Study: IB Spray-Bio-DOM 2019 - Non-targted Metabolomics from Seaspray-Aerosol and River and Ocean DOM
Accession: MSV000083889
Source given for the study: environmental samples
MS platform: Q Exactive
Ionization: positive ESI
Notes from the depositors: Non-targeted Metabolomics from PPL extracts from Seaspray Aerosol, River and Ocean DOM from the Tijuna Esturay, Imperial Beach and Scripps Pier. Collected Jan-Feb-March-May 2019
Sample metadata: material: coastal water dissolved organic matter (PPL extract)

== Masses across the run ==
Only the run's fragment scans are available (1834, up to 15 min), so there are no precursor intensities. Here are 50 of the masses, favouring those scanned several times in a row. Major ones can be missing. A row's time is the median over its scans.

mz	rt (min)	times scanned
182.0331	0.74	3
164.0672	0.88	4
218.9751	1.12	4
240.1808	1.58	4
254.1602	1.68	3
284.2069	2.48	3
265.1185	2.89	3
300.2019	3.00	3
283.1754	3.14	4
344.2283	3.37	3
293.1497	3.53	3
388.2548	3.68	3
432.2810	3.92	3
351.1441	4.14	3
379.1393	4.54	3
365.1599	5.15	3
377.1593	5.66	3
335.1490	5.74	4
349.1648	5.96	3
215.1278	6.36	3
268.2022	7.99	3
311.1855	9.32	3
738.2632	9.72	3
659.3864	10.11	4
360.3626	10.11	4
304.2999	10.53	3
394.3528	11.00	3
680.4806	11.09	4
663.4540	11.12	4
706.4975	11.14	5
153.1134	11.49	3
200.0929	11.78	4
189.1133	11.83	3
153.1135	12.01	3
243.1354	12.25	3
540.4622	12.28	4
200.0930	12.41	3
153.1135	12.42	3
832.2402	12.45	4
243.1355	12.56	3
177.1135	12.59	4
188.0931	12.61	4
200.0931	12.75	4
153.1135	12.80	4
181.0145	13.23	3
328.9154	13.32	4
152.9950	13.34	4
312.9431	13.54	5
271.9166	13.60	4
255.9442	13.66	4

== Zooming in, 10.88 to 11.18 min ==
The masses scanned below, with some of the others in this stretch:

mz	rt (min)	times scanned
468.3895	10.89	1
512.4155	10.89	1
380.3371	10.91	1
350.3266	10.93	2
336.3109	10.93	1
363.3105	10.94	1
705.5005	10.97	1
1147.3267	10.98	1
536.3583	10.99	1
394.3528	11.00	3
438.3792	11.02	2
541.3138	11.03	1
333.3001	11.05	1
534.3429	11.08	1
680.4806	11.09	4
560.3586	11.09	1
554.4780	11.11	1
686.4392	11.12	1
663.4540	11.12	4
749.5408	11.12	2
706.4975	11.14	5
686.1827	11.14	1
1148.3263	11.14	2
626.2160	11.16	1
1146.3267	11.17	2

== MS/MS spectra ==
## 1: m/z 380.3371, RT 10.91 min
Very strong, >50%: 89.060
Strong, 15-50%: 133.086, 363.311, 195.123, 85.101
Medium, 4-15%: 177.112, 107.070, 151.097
[M+NH4]+ of C20H42O5; probably 3,6,9,12-Tetraoxatetracosan-1-ol, CCCCCCCCCCCCOCCOCCOCCOCCO or a near isomer. Confidence 0.83. Likely class: Organooxygen compounds.
Peak assignments:
- 85.101 C6H13+
- 107.070 C4H11O3+
- 151.097 C6H15O4+
- 195.123 C8H19O5+
- 363.311 C20H43O5+ (loss of NH3)

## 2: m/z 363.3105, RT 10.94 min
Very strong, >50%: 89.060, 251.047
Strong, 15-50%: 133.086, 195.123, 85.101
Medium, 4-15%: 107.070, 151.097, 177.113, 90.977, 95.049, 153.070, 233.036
Elutes with scan 1, and the two masses fit one molecule, C20H42O5, as [M+NH4]+ there and [M+H]+ here. Tentatively 3,6,9,12-Tetraoxatetracosan-1-ol, CCCCCCCCCCCCOCCOCCOCCOCCO or a related isomer (C20H42O5, [M+H]+). Confidence 0.69. Likely class: Organooxygen compounds.
Peak assignments:
- 85.101 C6H13+
- 95.049 C6H7O+
- 107.070 C4H11O3+
- 151.097 C6H15O4+
- 195.123 C8H19O5+

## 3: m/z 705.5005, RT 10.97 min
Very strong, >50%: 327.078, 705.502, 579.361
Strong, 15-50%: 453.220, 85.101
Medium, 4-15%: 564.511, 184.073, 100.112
Ion formula probably C45H70O4P+. Confidence 0.66.
Possible structures for C45H69O4P [M+H]+ (probability):
- tris(4-nonylphenyl) phosphate, CCCCCCCCCc1ccc(OP(=O)(Oc2ccc(CCCCCCCCC)cc2)Oc2ccc(CCCCCCCCC)cc2)cc1: 7%
- tris(2-nonylphenyl) phosphate, CCCCCCCCCc1ccccc1OP(=O)(Oc1ccccc1CCCCCCCCC)Oc1ccccc1CCCCCCCCC: 6%
- other: 87%
Peak assignments:
- 85.101 C6H13+
- 327.078 C18H16O4P+
- 453.220 C27H34O4P+
- 579.361 C36H52O4P+
- 705.502 C45H70O4P+ precursor

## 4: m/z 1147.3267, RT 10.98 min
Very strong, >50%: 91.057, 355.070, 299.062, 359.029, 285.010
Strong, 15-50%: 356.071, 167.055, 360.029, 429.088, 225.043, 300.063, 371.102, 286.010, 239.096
Likely siloxane background ion. Confidence 0.95.

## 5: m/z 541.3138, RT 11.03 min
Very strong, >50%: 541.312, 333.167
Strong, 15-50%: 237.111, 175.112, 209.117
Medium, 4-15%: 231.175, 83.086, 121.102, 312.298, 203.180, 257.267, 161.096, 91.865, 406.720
C30H46NaO7+; most likely C30H46O7 as [M+Na]+. No structure assigned. This ion alone may not settle the call. Confidence 0.81.
Peak assignments:
- 83.086 C6H11+
- 121.102 C9H13+
- 161.096 C11H13O+
- 175.112 C12H15O+
- 203.180 C15H23+
- 209.117 C12H17O3+
- 231.175 C16H23O+
- 237.111 C11H18NaO4+
- 333.167 C17H26NaO5+
- 541.312 C30H46NaO7+ precursor

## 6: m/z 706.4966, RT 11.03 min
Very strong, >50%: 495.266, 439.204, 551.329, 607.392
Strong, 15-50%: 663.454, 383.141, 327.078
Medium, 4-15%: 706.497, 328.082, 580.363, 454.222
Candidate ion formulas, none certain: C44H69NO4P+ 0.13. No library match.

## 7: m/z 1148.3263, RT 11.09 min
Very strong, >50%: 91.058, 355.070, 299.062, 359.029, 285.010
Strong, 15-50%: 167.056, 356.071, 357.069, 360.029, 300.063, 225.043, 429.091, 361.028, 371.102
Likely siloxane background ion. Confidence 0.95.

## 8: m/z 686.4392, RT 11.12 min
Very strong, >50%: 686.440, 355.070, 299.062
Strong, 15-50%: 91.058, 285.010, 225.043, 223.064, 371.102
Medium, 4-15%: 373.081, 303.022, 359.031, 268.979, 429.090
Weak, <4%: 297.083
Likely siloxane background ion. Confidence 0.95.

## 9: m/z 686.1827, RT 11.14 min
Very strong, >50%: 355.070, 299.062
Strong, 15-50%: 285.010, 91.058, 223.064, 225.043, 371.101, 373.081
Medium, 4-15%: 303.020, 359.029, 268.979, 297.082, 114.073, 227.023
Likely siloxane background ion. Confidence 0.95.

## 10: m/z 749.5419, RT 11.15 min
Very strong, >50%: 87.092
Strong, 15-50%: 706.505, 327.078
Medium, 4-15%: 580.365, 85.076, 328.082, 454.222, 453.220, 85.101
Small ions: 87.092 C4H11N2+, 85.076 C4H9N2+. Formula: undetermined. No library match.

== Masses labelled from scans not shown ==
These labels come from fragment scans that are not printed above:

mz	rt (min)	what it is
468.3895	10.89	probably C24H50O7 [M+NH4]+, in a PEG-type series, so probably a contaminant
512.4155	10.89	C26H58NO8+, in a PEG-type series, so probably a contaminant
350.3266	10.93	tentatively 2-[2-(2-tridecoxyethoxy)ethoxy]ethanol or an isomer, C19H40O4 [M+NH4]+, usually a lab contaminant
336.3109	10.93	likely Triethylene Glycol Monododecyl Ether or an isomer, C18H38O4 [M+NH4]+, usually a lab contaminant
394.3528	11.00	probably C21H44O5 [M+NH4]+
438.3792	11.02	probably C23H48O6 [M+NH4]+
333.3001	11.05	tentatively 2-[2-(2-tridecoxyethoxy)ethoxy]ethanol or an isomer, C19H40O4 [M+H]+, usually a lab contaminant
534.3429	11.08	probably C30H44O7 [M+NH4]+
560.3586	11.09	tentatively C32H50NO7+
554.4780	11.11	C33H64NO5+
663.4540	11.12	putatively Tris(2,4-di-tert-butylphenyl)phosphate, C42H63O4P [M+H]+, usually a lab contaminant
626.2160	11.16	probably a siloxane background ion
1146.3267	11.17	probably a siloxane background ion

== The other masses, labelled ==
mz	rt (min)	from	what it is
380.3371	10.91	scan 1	likely 3,6,9,12-Tetraoxatetracosan-1-ol or an isomer, C20H42O5 [M+NH4]+, usually a lab contaminant
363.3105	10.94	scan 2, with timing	probably [M+H]+ of the molecule that gives 380.3371 (likely 3,6,9,12-Tetraoxatetracosan-1-ol or an isomer), usually a lab contaminant
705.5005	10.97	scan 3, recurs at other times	tentatively C45H70O4P+ (perhaps background, or a peak's tail)
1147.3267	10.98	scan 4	probably a siloxane background ion
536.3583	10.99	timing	probably [M+NH4]+ of the molecule that gives 541.3138 (C30H46O7)
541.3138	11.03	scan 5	probably C30H46O7 [M+Na]+
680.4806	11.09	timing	probably [M+NH4]+ of the molecule that gives 663.4540 (putatively Tris(2,4-di-tert-butylphenyl)phosphate), usually a lab contaminant
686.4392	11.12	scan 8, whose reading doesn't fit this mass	unknown
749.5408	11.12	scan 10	unknown
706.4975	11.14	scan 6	unknown
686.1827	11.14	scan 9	probably a siloxane background ion
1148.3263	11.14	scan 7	probably a siloxane background ion

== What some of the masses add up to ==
- At 10.91 min, 2 masses probably come from one molecule, likely 3,6,9,12-Tetraoxatetracosan-1-ol or an isomer (C20H42O5), usually a lab contaminant: 380.3371 [M+NH4]+ and 363.3105 [M+H]+.
- At 11.03 min, 2 masses probably come from one molecule, C30H46O7: 541.3138 [M+Na]+ and 536.3583 [M+NH4]+.
- At 11.12 min, 2 masses probably come from one molecule, putatively Tris(2,4-di-tert-butylphenyl)phosphate (C42H63O4P), usually a lab contaminant: 663.4540 [M+H]+ and 680.4806 [M+NH4]+.